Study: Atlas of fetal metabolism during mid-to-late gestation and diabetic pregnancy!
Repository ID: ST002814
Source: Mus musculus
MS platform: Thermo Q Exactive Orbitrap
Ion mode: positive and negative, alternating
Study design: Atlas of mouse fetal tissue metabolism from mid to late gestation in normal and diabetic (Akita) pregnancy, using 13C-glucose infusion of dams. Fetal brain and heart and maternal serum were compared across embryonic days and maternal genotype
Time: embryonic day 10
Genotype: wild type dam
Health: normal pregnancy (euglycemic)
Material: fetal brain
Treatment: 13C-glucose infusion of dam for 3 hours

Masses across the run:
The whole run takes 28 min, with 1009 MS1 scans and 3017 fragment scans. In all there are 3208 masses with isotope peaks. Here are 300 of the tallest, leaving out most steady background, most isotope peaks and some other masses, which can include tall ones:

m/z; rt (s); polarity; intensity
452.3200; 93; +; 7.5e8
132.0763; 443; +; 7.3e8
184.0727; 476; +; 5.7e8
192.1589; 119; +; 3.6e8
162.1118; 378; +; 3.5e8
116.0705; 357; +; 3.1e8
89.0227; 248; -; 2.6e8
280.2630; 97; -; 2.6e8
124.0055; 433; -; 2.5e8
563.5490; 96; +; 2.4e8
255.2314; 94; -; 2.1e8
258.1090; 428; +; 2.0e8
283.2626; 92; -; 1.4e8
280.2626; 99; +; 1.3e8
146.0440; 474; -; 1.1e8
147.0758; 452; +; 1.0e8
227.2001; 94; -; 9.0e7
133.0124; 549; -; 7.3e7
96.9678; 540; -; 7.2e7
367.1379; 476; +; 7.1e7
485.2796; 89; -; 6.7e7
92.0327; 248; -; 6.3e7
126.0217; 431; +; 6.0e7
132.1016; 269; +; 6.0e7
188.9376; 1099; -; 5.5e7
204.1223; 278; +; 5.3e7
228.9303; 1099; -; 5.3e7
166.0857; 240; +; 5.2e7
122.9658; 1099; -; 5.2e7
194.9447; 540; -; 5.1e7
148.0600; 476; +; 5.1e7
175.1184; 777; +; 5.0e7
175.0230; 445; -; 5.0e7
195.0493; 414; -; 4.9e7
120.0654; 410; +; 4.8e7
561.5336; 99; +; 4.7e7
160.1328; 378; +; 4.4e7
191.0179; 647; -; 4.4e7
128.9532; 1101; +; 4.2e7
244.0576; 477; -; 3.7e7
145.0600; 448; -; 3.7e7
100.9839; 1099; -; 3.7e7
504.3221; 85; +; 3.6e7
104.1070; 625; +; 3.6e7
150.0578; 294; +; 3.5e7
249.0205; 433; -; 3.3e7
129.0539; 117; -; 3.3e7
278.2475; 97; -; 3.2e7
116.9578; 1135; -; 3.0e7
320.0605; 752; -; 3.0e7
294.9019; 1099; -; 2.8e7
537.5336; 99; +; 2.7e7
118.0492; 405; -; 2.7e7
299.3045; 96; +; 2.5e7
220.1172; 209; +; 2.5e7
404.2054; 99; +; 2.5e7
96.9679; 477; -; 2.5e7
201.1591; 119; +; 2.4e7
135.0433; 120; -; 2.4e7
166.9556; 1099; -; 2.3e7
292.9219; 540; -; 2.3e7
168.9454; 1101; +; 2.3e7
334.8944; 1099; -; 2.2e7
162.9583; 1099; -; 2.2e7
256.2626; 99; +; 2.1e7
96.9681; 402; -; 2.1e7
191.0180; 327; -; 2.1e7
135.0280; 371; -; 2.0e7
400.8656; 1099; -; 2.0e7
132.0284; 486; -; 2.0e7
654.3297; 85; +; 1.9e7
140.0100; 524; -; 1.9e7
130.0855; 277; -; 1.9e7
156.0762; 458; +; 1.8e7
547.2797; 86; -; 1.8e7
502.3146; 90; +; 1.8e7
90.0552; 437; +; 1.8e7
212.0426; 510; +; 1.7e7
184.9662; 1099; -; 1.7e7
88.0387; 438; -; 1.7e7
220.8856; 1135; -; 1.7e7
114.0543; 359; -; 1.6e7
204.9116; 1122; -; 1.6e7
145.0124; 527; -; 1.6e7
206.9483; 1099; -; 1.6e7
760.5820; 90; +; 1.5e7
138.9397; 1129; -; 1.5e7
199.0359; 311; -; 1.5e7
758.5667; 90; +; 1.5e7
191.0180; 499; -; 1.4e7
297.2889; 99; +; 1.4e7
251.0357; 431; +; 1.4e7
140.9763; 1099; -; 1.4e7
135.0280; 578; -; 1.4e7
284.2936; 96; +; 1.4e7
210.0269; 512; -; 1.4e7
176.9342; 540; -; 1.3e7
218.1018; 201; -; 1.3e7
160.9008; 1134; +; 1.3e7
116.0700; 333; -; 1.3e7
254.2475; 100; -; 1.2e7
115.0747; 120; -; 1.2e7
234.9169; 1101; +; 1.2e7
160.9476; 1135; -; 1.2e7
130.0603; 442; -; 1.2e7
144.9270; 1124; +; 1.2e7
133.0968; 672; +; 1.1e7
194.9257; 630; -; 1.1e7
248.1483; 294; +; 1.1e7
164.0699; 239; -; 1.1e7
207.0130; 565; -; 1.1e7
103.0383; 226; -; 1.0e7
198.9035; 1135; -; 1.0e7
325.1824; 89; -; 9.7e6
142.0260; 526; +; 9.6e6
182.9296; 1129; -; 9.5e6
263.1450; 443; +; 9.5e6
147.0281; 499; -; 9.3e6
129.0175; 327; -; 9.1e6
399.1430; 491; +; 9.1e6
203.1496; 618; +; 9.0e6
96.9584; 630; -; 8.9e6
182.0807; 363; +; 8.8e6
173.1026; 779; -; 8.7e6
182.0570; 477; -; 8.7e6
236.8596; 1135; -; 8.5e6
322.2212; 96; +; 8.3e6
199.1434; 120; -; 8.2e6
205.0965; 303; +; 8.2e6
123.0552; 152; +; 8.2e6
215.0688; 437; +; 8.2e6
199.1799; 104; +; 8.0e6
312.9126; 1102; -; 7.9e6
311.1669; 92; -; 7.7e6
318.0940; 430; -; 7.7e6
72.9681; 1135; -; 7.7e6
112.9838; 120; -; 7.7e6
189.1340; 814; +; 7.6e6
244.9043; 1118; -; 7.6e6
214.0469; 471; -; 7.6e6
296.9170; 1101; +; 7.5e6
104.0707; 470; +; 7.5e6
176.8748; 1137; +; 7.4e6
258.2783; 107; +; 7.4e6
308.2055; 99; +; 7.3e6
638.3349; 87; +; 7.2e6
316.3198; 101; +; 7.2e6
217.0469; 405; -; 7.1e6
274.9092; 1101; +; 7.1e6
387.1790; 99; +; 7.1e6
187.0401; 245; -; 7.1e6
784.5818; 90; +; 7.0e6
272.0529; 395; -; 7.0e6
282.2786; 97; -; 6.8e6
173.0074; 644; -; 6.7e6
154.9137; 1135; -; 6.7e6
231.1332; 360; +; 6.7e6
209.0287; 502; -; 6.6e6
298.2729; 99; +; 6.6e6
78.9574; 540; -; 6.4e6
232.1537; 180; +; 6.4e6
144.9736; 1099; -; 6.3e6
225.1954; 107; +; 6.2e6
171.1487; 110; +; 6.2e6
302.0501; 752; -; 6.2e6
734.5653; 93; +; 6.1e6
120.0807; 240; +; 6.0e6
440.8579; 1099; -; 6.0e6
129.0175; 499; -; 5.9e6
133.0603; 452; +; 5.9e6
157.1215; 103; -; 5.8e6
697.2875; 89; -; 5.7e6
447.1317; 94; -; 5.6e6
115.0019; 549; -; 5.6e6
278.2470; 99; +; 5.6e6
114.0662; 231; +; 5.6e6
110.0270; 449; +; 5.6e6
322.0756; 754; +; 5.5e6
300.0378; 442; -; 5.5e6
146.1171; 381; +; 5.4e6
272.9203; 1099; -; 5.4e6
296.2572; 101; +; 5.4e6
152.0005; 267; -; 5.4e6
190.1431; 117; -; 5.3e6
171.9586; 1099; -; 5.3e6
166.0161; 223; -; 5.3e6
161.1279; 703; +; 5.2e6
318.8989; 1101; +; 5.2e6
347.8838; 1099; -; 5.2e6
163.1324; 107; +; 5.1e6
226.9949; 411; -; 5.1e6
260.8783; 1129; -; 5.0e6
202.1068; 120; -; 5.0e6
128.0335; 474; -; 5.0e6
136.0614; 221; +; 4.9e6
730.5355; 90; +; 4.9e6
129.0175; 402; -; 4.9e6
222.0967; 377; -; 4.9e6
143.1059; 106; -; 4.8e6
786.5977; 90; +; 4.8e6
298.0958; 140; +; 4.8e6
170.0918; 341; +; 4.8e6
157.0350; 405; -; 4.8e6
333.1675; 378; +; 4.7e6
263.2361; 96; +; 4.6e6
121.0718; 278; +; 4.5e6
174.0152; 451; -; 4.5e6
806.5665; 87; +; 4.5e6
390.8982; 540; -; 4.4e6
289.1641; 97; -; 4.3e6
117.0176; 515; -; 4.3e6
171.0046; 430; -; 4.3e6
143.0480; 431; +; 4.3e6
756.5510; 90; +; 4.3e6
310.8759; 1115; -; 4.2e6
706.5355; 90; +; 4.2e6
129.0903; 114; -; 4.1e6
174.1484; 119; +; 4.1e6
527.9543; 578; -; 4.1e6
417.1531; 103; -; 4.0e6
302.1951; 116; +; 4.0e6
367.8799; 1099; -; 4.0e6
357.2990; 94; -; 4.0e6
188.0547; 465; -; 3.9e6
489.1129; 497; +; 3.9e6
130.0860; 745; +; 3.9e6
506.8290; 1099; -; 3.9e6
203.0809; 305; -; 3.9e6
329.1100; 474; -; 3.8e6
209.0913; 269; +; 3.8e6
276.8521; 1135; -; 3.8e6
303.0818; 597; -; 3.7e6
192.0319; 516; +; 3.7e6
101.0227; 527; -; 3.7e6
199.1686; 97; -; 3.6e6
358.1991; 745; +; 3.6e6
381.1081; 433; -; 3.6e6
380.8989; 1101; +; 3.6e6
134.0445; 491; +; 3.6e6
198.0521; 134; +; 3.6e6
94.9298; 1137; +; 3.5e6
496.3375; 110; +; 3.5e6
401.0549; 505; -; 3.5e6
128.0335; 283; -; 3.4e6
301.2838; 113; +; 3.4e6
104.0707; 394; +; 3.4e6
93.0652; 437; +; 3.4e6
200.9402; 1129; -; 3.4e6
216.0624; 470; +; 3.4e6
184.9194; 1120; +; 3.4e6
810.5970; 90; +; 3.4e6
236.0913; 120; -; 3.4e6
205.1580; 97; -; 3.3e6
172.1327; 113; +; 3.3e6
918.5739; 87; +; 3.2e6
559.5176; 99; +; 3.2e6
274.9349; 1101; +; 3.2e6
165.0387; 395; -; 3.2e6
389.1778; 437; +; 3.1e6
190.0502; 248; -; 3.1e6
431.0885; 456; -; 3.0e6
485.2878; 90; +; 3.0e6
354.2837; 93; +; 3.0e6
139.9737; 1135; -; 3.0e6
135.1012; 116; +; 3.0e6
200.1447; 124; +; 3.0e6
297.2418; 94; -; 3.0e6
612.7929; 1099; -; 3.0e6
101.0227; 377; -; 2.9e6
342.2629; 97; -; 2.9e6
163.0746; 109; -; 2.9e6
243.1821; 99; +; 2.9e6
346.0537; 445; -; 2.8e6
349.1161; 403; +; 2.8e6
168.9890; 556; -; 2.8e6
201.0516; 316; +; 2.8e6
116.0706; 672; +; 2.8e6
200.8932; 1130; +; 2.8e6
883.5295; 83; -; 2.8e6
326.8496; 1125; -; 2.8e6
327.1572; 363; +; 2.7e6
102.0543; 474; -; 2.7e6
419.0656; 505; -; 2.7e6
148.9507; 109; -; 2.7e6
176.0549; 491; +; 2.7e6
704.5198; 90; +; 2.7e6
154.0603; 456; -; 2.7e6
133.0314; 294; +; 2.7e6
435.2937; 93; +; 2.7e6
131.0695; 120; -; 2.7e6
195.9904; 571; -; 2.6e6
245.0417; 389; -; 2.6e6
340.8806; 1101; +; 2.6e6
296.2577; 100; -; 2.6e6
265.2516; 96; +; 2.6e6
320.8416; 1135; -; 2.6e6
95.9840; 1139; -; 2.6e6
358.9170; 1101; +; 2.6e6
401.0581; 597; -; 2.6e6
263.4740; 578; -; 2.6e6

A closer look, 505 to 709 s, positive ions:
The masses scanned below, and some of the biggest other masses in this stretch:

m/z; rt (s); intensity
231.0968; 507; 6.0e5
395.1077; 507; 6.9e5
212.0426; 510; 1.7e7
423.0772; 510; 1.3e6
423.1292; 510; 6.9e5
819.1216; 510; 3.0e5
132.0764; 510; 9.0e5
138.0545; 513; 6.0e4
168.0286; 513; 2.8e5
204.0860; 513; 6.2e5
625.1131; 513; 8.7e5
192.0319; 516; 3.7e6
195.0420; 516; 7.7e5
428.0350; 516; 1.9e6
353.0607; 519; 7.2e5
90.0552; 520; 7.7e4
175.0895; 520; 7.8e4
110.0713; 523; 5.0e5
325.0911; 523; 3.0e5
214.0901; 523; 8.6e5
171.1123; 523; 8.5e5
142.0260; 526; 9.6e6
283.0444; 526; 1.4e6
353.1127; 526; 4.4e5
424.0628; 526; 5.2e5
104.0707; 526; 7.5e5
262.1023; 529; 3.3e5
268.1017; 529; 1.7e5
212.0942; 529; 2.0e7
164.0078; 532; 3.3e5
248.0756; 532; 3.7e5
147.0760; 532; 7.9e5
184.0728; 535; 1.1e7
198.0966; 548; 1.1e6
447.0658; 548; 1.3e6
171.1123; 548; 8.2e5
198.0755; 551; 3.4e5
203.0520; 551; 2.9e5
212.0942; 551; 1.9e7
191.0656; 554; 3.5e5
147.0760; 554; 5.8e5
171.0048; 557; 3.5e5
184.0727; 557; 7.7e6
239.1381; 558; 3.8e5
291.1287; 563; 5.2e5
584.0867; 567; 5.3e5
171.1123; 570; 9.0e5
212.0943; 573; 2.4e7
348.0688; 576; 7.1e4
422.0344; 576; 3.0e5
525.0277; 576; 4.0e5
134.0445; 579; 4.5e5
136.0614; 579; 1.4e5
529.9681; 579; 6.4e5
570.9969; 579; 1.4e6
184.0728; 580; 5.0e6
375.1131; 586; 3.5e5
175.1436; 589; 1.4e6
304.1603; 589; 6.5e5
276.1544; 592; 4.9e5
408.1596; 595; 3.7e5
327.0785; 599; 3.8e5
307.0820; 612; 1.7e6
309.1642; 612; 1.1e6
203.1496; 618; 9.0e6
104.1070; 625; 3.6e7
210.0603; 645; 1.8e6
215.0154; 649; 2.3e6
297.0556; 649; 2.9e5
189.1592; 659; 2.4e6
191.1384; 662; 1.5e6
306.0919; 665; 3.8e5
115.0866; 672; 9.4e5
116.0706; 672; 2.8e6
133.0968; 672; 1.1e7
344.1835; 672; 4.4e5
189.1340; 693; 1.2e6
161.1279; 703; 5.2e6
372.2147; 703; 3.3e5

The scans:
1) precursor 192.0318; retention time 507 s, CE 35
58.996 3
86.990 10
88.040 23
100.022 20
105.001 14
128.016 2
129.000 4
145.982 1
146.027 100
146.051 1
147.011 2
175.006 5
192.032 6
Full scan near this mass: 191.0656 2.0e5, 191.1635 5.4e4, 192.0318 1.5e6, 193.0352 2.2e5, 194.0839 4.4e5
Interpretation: [M+H]+ of C6H9NO4S; best candidate, uncertain: 2-methyl-1,3-thiazolidine-2,4-dicarboxylic acid, CC1(C(=O)O)NC(C(=O)O)CS1. Confidence 0.50.
Peak formulas, by exact mass: m/z 86.990 C3H3OS+; m/z 88.040 C3H6NO2+; m/z 100.022 C4H6NS+ loss of C2H4O4; m/z 105.001 C3H5O2S+ loss of C3H5NO2; m/z 146.027 C5H8NO2S+ loss of CH2O2; m/z 175.006 C6H7O4S+ loss of NH3; m/z 192.032 precursor
Chance of each structure for C6H9NO4S [M+H]+: 2-methyl-1,3-thiazolidine-2,4-dicarboxylic acid, CC1(C(=O)O)NC(C(=O)O)CS1: 50%; 2-(carboxymethyl)-1,3-thiazolidine-4-carboxylic acid, O=C(O)CC1NC(C(=O)O)CS1: 8%; 2-methyl-1,3-thiazolidine-2,5-dicarboxylic acid, CC1(C(=O)O)NCC(C(=O)O)S1: 5%; thiomorpholine-3,5-dicarboxylic acid, O=C(O)C1CSCC(C(=O)O)N1: 4%; other: 33%

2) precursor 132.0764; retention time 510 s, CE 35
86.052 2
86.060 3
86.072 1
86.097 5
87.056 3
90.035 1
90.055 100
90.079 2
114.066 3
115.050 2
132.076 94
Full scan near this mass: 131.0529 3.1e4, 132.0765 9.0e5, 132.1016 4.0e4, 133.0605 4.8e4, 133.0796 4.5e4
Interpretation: [M+H]+ of C4H9N3O2; best candidate, uncertain: Creatine, CN(CC(=O)O)C(=N)N. Confidence 0.68. Likely class: Carboxylic acids and derivatives.
Peak formulas, by exact mass: m/z 90.055 C3H8NO2+ loss of CH2N2; m/z 132.076 precursor
Chance of each structure for C4H9N3O2 [M+H]+: Creatine, CN(CC(=O)O)C(=N)N: 68%; other: 32%

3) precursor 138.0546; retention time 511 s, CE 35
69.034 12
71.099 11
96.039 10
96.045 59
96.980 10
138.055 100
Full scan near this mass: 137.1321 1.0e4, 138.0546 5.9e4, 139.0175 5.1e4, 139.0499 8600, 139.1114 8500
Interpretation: Composition C7H8NO2+; not identified further. Confidence 0.98.
Peak formulas, by exact mass: m/z 69.034 C4H5O+ loss of C3H3NO; m/z 96.045 C5H6NO+ loss of C2H2O; m/z 138.055 precursor

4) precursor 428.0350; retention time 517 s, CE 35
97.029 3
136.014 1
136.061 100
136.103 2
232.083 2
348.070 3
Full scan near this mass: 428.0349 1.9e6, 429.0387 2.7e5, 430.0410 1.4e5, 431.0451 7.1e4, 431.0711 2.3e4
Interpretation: [M+H]+ of C10H15N5O10P2; best candidate, uncertain: Adenosine 5'-diphosphate, Nc1ncnc2c1ncn2C1OC(COP(=O)(O)OP(=O)(O)O)C(O)C1O. Confidence 0.69.
Chance of each structure for C10H15N5O10P2 [M+H]+: Adenosine 5'-diphosphate, Nc1ncnc2c1ncn2C1OC(COP(=O)(O)OP(=O)(O)O)C(O)C1O: 69%; Adenosine 3',5'-diphosphate, Nc1ncnc2c1ncn2C1OC(COP(=O)(O)O)C(OP(=O)(O)O)C1O: 5%; other: 26%

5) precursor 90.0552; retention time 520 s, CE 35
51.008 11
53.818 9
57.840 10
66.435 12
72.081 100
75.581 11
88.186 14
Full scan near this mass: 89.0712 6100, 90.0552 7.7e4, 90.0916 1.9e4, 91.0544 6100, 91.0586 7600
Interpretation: Composition C3H8NO2+; not identified further. A better scan would help confirm this. Some main peaks are unassigned, so the spectrum may be mixed.

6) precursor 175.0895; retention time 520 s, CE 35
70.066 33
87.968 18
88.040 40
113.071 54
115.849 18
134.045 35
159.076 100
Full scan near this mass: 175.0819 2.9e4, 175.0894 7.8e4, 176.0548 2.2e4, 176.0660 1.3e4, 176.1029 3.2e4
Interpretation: Low-mass fragments fit 113.071 C5H9N2O+, 70.066 C4H8N+. Often a marker: 70.066 (proline immonium); isomers are possible.

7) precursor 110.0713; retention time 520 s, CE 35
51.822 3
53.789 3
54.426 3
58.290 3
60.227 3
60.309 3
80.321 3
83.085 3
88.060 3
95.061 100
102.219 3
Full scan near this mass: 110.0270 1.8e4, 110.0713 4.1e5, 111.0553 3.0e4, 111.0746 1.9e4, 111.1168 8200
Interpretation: Composition C5H8N3+; not identified further.

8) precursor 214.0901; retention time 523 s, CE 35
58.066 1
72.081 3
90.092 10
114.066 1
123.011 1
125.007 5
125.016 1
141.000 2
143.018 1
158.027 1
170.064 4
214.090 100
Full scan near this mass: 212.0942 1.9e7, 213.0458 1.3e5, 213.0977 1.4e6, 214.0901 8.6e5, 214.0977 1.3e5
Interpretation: Ion formula probably C7H18NO4S+. The selected precursor is its M+2 isotope peak. Confidence 0.77.

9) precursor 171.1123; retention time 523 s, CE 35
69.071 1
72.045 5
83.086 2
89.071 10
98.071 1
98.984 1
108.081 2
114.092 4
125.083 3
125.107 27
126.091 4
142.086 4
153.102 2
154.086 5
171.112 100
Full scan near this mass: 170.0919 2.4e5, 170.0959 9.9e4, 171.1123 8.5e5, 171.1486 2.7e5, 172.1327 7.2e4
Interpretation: Composition C8H15N2O2+; not identified further. Confidence 0.99.
Peak formulas, by exact mass: m/z 72.045 C3H6NO+ loss of C5H9NO; m/z 83.086 C6H11+ loss of C2H4N2O2; m/z 89.071 C3H9N2O+ loss of C5H6O; m/z 108.081 C7H10N+ loss of CH5NO2; m/z 114.092 C6H12NO+ loss of C2H3NO; m/z 125.107 C7H13N2+ loss of CH2O2; m/z 126.091 C7H12NO+ loss of CH3NO; m/z 142.086 C7H12NO2+ loss of CH3N; m/z 153.102 C8H13N2O+ loss of H2O; m/z 154.086 C8H12NO2+ loss of NH3; m/z 171.112 precursor
Chance of each structure for C8H14N2O2 [M+H]+: 1,5-diazecane-2,6-dione, O=C1CCCCNC(=O)CCN1: 10%; other: 90%

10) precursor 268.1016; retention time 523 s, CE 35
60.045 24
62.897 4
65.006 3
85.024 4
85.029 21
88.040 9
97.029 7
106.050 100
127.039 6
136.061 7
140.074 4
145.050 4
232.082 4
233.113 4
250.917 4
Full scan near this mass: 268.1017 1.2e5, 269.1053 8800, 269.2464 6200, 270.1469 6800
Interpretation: Likely formula C9H17NO8 ([M+H]+, ion C9H18NO8+). Confidence 0.96.
Peak formulas, by exact mass: m/z 60.045 C2H6NO+; m/z 85.029 C4H5O2+; m/z 88.040 C3H6NO2+; m/z 97.029 C5H5O2+; m/z 106.050 C3H8NO3+; m/z 127.039 C6H7O3+; m/z 136.061 C4H10NO4+; m/z 145.050 C6H9O4+; m/z 232.082 C9H14NO6+ loss of 2 H2O
Chance of each structure for C9H17NO8 [M+H]+: O-(alpha-mannosyl)-serine, NC(COC1OC(CO)C(O)C(O)C1O)C(=O)O: 14%; O=C(O)C(CO)NC1OC(CO)C(O)C(O)C1O: 14%; other: 72%

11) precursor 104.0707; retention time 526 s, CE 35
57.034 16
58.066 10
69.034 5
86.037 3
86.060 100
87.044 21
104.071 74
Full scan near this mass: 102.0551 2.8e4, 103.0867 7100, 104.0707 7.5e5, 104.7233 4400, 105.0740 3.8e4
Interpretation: [M+H]+ of C4H9NO2; best candidate, uncertain: 3-aminoisobutanoic acid, CC(CN)C(=O)O. Confidence 0.62.
Peak formulas, by exact mass: m/z 57.034 C3H5O+ loss of CH5NO; m/z 58.066 C3H8N+ loss of CH2O2; m/z 69.034 C4H5O+ loss of H2O + NH3; m/z 86.060 C4H8NO+ loss of H2O; m/z 87.044 C4H7O2+ loss of NH3; m/z 104.071 precursor
Chance of each structure for C4H9NO2 [M+H]+: 3-aminoisobutanoic acid, CC(CN)C(=O)O: 62%; other: 38%

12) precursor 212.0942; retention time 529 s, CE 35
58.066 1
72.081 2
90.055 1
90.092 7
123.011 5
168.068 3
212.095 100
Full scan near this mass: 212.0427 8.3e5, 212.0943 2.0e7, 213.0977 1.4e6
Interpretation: Composition C7H18NO4S+; not identified further. Confidence 1.00.
Peak formulas, by exact mass: m/z 58.066 C3H8N+; m/z 72.081 C4H10N+; m/z 90.055 C3H8NO2+; m/z 90.092 C4H12NO+; m/z 123.011 C3H7O3S+ loss of C4H11NO; m/z 168.068 C5H14NO3S+ loss of C2H4O; m/z 212.095 precursor

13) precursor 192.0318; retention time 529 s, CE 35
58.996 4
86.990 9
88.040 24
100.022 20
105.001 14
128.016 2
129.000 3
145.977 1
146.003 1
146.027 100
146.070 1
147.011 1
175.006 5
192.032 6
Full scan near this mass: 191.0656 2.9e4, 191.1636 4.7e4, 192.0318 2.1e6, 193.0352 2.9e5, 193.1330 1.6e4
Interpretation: [M+H]+ of C6H9NO4S; best candidate, uncertain: 2-methyl-1,3-thiazolidine-2,4-dicarboxylic acid, CC1(C(=O)O)NC(C(=O)O)CS1. Confidence 0.50. Likely class: Carboxylic acids and derivatives.
Peak formulas, by exact mass: m/z 86.990 C3H3OS+; m/z 88.040 C3H6NO2+; m/z 100.022 C4H6NS+ loss of C2H4O4; m/z 105.001 C3H5O2S+ loss of C3H5NO2; m/z 146.027 C5H8NO2S+ loss of CH2O2; m/z 175.006 C6H7O4S+ loss of NH3; m/z 192.032 precursor
Chance of each structure for C6H9NO4S [M+H]+: 2-methyl-1,3-thiazolidine-2,4-dicarboxylic acid, CC1(C(=O)O)NC(C(=O)O)CS1: 50%; 2-(carboxymethyl)-1,3-thiazolidine-4-carboxylic acid, O=C(O)CC1NC(C(=O)O)CS1: 8%; 2-methyl-1,3-thiazolidine-2,5-dicarboxylic acid, CC1(C(=O)O)NCC(C(=O)O)S1: 5%; thiomorpholine-3,5-dicarboxylic acid, O=C(O)C1CSCC(C(=O)O)N1: 4%; other: 33%

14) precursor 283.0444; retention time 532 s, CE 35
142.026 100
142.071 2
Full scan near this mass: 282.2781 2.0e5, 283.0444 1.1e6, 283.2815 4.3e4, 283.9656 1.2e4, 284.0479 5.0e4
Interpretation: Composition C4H17N2O8P2+; not identified further. Confidence 0.93.
Peak formulas, by exact mass: m/z 142.026 C2H9NO4P+

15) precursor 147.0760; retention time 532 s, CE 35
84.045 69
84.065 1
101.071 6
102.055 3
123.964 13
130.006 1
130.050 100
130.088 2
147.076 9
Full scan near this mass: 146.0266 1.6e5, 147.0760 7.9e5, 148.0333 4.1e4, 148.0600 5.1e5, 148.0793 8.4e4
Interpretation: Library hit: Glutamine; C5H10N2O3; [M+H]+; O=C(N)CCC(N)C(=O)O.
Peak formulas, by exact mass: m/z 84.045 C4H6NO+ loss of CH5NO2; m/z 101.071 C4H9N2O+ loss of CH2O2; m/z 102.055 C4H8NO2+ loss of CH3NO; m/z 130.050 C5H8NO3+ loss of NH3; m/z 147.076 precursor

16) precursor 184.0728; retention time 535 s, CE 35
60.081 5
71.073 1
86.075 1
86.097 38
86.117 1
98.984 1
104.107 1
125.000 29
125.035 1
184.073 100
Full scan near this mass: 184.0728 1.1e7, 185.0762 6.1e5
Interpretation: Composition C5H15NO4P+; not identified further. Confidence 1.00.
Peak formulas, by exact mass: m/z 60.081 C3H10N+; m/z 86.097 C5H12N+ loss of H3PO4; m/z 125.000 C2H6O4P+ loss of C3H9N; m/z 184.073 precursor

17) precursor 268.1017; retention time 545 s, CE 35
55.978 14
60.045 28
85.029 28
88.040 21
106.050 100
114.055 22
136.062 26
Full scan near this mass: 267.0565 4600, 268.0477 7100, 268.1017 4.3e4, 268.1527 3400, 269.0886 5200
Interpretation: Likely formula C9H17NO8 ([M+H]+, ion C9H18NO8+). Confidence 0.96.
Peak formulas, by exact mass: m/z 60.045 C2H6NO+; m/z 85.029 C4H5O2+; m/z 88.040 C3H6NO2+; m/z 106.050 C3H8NO3+; m/z 114.055 C5H8NO2+; m/z 136.062 C4H10NO4+
Chance of each structure for C9H17NO8 [M+H]+: O-(alpha-mannosyl)-serine, NC(COC1OC(CO)C(O)C(O)C1O)C(=O)O: 14%; O=C(O)C(CO)NC1OC(CO)C(O)C(O)C1O: 14%; other: 72%

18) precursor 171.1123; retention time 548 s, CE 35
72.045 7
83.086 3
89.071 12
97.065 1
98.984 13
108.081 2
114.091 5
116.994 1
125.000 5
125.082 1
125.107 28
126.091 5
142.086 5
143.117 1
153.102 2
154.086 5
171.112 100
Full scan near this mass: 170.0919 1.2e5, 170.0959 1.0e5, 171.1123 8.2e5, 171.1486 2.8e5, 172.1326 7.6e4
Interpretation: Composition C8H15N2O2+; not identified further. Confidence 0.99.
Peak formulas, by exact mass: m/z 72.045 C3H6NO+ loss of C5H9NO; m/z 83.086 C6H11+ loss of C2H4N2O2; m/z 89.071 C3H9N2O+ loss of C5H6O; m/z 108.081 C7H10N+ loss of CH5NO2; m/z 114.091 C6H12NO+ loss of C2H3NO; m/z 125.107 C7H13N2+ loss of CH2O2; m/z 126.091 C7H12NO+ loss of CH3NO; m/z 142.086 C7H12NO2+ loss of CH3N; m/z 153.102 C8H13N2O+ loss of H2O; m/z 154.086 C8H12NO2+ loss of NH3; m/z 171.112 precursor
Chance of each structure for C8H14N2O2 [M+H]+: 1,5-diazecane-2,6-dione, O=C1CCCCNC(=O)CCN1: 10%; other: 90%

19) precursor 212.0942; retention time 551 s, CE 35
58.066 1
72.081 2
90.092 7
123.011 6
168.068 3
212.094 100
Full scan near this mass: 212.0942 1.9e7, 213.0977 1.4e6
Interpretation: Composition C7H18NO4S+; not identified further. Confidence 1.00.
Peak formulas, by exact mass: m/z 58.066 C3H8N+; m/z 72.081 C4H10N+; m/z 90.092 C4H12NO+; m/z 123.011 C3H7O3S+ loss of C4H11NO; m/z 168.068 C5H14NO3S+ loss of C2H4O; m/z 212.094 precursor

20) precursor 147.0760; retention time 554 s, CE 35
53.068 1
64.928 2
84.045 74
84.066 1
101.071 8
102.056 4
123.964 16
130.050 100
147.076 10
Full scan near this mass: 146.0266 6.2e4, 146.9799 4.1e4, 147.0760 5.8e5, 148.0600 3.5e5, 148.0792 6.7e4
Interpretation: C5H10N2O3, seen as [M+H]+. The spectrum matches Glutamine, NC(=O)CCC(N)C(=O)O (MSI level 2).
Peak formulas, by exact mass: m/z 84.045 C4H6NO+ loss of CH5NO2; m/z 101.071 C4H9N2O+ loss of CH2O2; m/z 102.056 C4H8NO2+ loss of CH3NO; m/z 130.050 C5H8NO3+ loss of NH3; m/z 147.076 precursor

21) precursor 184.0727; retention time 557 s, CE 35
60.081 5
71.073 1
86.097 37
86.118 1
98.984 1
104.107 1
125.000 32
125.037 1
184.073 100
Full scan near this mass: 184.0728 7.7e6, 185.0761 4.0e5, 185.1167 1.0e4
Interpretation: Composition C5H15NO4P+; not identified further. Confidence 1.00.
Peak formulas, by exact mass: m/z 60.081 C3H10N+; m/z 86.097 C5H12N+ loss of H3PO4; m/z 125.000 C2H6O4P+ loss of C3H9N; m/z 184.073 precursor

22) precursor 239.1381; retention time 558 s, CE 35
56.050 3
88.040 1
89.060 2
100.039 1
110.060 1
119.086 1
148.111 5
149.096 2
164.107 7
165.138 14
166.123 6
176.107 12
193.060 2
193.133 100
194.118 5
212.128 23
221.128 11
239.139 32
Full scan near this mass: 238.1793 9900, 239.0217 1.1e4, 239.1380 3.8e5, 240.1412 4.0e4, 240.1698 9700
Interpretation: Composition C12H19N2O3+; not identified further. Confidence 0.98.
Peak formulas, by exact mass: m/z 148.111 C10H14N+ loss of C2H5NO3; m/z 164.107 C10H14NO+ loss of C2H5NO2; m/z 165.138 C10H17N2+ loss of C2H2O3; m/z 166.123 C10H16NO+ loss of C2H3NO2; m/z 176.107 C11H14NO+ loss of CH5NO2; m/z 193.133 C11H17N2O+ loss of CH2O2; m/z 194.118 C11H16NO2+ loss of CH3NO; m/z 212.128 C11H18NO3+ loss of HCN; m/z 221.128 C12H17N2O2+ loss of H2O; m/z 239.139 precursor
Chance of each structure for C12H18N2O3 [M+H]+: O=C(O)C1C2CNCC(C2)C2CCCC(=O)N21: 4%; 2-amino-6-(2-formyl-5-methylpyrrol-1-yl)hexanoic acid, Cc1ccc(C=O)n1CCCCC(N)C(=O)O (in silico): 4%; O=C(O)C1CC2(CN1)CC1(CCCC1)NC2=O: 3%; other: 89%

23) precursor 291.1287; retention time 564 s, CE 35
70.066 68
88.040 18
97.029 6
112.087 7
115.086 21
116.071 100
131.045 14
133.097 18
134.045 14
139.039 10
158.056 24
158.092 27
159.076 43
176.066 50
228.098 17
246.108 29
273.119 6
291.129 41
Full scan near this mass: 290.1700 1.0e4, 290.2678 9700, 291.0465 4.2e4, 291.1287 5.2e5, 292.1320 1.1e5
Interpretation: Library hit: Argininosuccinic acid; C10H18N4O6; [M+H]+; O=C(O)C(CC(=O)O)NC(=N)NCCCC(N)C(=O)O.
Peak formulas, by exact mass: m/z 70.066 C4H8N+; m/z 88.040 C3H6NO2+; m/z 112.087 C5H10N3+; m/z 115.086 C5H11N2O+; m/z 116.071 C5H10NO2+ (*CCCC(N)C(=O)O); m/z 131.045 C4H7N2O3+; m/z 133.097 C5H13N2O2+ (*NCCCC(N)C(=O)O); m/z 134.045 C4H8NO4+ (*NC(CC(=O)O)C(=O)O); m/z 158.056 C5H8N3O3+; m/z 159.076 C6H11N2O3+; m/z 176.066 C5H10N3O4+ (*NC(=N)NC(CC(=O)O)C(=O)O); m/z 228.098 C9H14N3O4+ loss of CH5NO2; m/z 246.108 C9H16N3O5+ loss of CH3NO; m/z 273.119 C10H17N4O5+ loss of H2O; m/z 291.129 precursor

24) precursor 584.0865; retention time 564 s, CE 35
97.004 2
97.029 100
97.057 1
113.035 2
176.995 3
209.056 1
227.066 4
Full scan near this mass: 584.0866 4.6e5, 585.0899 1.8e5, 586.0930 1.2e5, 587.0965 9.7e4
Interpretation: Composition C15H28N3O17P2+; not identified further. Confidence 1.00. Likely class: Pyrimidine nucleotides.
Peak formulas, by exact mass: m/z 97.029 C5H5O2+
Chance of each structure for C15H24N2O17P2 [M+NH4]+: O=CC(O)C(O)C(O)C(CO)OP(=O)(OCC1OC(n2ccc(=O)[nH]c2=O)C(O)C1O)OP(=O)(O)O: 10%; Uridine diphosphate glucose, O=c1nc(O)ccn1C1OC(COP(=O)(O)OP(=O)(O)OC2OC(CO)C(O)C(O)C2O)C(O)C1O: 8%; O=c1ccn(C2OC(COP(=O)(O)OP(=O)(O)OC3OC(C(O)CO)C(O)C3O)C(O)C2O)c(=O)[nH]1: 8%; O=c1ccn(C2OC(COP(=O)(OC3OC(CO)C(O)C(O)C3O)OP(=O)(O)O)C(O)C2O)c(=O)[nH]1: 5%; O=c1ccn(C2OC(COP(=O)(O)OP(=O)(O)OCC3(O)OC(CO)C(O)C3O)C(O)C2O)c(=O)[nH]1: 4%; other: 65%

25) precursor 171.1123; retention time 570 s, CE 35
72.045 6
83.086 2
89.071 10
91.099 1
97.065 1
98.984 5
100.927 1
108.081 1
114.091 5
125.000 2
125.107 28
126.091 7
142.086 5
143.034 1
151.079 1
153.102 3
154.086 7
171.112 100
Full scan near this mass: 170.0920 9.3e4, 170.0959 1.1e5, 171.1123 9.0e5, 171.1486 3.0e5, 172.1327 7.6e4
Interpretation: Composition C8H15N2O2+; not identified further. Confidence 0.99.
Peak formulas, by exact mass: m/z 72.045 C3H6NO+ loss of C5H9NO; m/z 83.086 C6H11+ loss of C2H4N2O2; m/z 89.071 C3H9N2O+ loss of C5H6O; m/z 114.091 C6H12NO+ loss of C2H3NO; m/z 125.107 C7H13N2+ loss of CH2O2; m/z 126.091 C7H12NO+ loss of CH3NO; m/z 142.086 C7H12NO2+ loss of CH3N; m/z 153.102 C8H13N2O+ loss of H2O; m/z 154.086 C8H12NO2+ loss of NH3; m/z 171.112 precursor

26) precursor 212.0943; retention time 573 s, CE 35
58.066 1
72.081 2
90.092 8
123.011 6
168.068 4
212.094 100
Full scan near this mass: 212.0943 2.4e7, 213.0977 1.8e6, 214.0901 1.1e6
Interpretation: Composition C7H18NO4S+; not identified further. Confidence 1.00.
Peak formulas, by exact mass: m/z 58.066 C3H8N+; m/z 72.081 C4H10N+; m/z 90.092 C4H12NO+; m/z 123.011 C3H7O3S+ loss of C4H11NO; m/z 168.068 C5H14NO3S+ loss of C2H4O; m/z 212.094 precursor

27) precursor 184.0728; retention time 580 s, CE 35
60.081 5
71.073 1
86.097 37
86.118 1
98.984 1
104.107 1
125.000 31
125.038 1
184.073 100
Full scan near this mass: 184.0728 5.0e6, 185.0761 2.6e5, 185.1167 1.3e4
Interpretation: Composition C5H15NO4P+; not identified further. Confidence 1.00.
Peak formulas, by exact mass: m/z 60.081 C3H10N+; m/z 86.097 C5H12N+ loss of H3PO4; m/z 125.000 C2H6O4P+ loss of C3H9N; m/z 184.073 precursor

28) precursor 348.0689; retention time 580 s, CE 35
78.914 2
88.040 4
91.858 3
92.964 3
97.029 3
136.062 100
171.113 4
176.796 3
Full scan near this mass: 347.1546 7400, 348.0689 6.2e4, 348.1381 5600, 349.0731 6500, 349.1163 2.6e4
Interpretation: Best structure, with high confidence: adenosine 5'-monophosphate, Nc1ncnc2c1ncn2C1OC(COP(=O)(O)O)C(O)C1O (C10H14N5O7P, [M+H]+). Confidence 0.96.
Chance of each structure for C10H14N5O7P [M+H]+: adenosine 5'-monophosphate, Nc1ncnc2c1ncn2C1OC(COP(=O)(O)O)C(O)C1O: 96%; other: 4%

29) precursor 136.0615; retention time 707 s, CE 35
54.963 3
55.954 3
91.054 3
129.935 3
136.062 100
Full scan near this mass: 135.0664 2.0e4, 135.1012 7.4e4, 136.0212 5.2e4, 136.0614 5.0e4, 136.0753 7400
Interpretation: Ion formula probably C5H6N5+. The spectrum may be mixed.

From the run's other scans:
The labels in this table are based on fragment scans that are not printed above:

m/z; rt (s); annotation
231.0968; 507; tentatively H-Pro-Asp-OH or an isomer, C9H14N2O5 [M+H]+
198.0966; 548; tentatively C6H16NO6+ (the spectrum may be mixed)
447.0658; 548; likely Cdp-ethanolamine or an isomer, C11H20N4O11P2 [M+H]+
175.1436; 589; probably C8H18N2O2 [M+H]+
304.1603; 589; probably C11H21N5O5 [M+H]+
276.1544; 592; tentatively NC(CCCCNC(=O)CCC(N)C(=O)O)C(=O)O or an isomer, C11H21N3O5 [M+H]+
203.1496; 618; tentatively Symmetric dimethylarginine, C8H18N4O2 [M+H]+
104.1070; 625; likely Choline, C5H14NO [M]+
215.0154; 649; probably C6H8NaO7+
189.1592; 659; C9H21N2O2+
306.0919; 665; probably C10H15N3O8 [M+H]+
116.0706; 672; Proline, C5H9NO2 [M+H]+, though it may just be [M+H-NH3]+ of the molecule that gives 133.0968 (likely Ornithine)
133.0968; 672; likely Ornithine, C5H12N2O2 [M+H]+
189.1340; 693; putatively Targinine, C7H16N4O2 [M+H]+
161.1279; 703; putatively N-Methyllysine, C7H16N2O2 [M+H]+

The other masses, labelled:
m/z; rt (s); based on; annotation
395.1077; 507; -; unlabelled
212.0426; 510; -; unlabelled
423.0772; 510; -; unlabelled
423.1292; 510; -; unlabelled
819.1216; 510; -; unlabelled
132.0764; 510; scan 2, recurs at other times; tentatively Creatine, C4H9N3O2 [M+H]+ (perhaps background, or a peak's tail)
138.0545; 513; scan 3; C7H8NO2+
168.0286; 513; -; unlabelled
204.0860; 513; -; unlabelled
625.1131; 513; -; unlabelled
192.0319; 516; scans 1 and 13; tentatively 2-methyl-1,3-thiazolidine-2,4-dicarboxylic acid, C6H9NO4S [M+H]+
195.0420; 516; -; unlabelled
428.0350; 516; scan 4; tentatively Adenosine 5'-diphosphate, C10H15N5O10P2 [M+H]+
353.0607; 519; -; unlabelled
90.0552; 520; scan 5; probably C3H8NO2+ (the spectrum may be mixed)
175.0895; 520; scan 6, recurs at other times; unlabelled (perhaps background, or a peak's tail)
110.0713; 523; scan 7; probably C5H8N3+
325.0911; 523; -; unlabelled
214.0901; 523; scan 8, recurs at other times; perhaps an isotope peak of C7H18NO4S+ (perhaps background, or a peak's tail)
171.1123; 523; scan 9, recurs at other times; C8H15N2O2+ (perhaps background, or a peak's tail)
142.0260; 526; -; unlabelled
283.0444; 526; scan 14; C4H17N2O8P2+
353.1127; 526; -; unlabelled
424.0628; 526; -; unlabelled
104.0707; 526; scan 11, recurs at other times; tentatively 3-aminoisobutanoic acid, C4H9NO2 [M+H]+ (perhaps background, or a peak's tail)
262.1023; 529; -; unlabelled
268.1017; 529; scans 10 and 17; probably C9H17NO8 [M+H]+
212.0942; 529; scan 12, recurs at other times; C7H18NO4S+ (perhaps background, or a peak's tail)
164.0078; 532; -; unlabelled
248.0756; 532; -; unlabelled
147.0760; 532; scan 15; putatively Glutamine, C5H10N2O3 [M+H]+
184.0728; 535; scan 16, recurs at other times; C5H15NO4P+ (perhaps background, or a peak's tail)
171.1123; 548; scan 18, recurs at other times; C8H15N2O2+ (perhaps background, or a peak's tail)
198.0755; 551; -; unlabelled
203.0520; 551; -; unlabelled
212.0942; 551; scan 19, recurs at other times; C7H18NO4S+ (perhaps background, or a peak's tail)
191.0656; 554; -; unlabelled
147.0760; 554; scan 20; putatively Glutamine, C5H10N2O3 [M+H]+
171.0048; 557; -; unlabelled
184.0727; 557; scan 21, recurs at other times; C5H15NO4P+ (perhaps background, or a peak's tail)
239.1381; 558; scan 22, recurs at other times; C12H19N2O3+ (perhaps background, or a peak's tail)
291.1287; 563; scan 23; putatively Argininosuccinic acid, C10H18N4O6 [M+H]+
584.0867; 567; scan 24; C15H28N3O17P2+
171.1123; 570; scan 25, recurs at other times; C8H15N2O2+ (perhaps background, or a peak's tail)
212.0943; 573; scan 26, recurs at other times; C7H18NO4S+ (perhaps background, or a peak's tail)
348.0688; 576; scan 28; adenosine 5'-monophosphate, C10H14N5O7P [M+H]+
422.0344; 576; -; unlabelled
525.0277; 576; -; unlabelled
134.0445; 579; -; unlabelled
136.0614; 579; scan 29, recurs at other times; tentatively C5H6N5+ (the spectrum may be mixed) (perhaps background, or a peak's tail)
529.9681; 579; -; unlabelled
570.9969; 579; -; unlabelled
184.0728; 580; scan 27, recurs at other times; C5H15NO4P+ (perhaps background, or a peak's tail)
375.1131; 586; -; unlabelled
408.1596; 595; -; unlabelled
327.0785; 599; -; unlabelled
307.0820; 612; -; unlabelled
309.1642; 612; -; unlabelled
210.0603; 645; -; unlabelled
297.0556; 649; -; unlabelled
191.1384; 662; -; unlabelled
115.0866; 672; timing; probably [M+H-H2O]+ of the molecule that gives 133.0968 (likely Ornithine)
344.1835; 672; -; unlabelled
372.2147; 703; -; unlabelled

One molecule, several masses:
- At 672 s, 2 masses probably come from one molecule, likely Ornithine (C5H12N2O2): 133.0968 [M+H]+ and 115.0866 [M+H-H2O]+.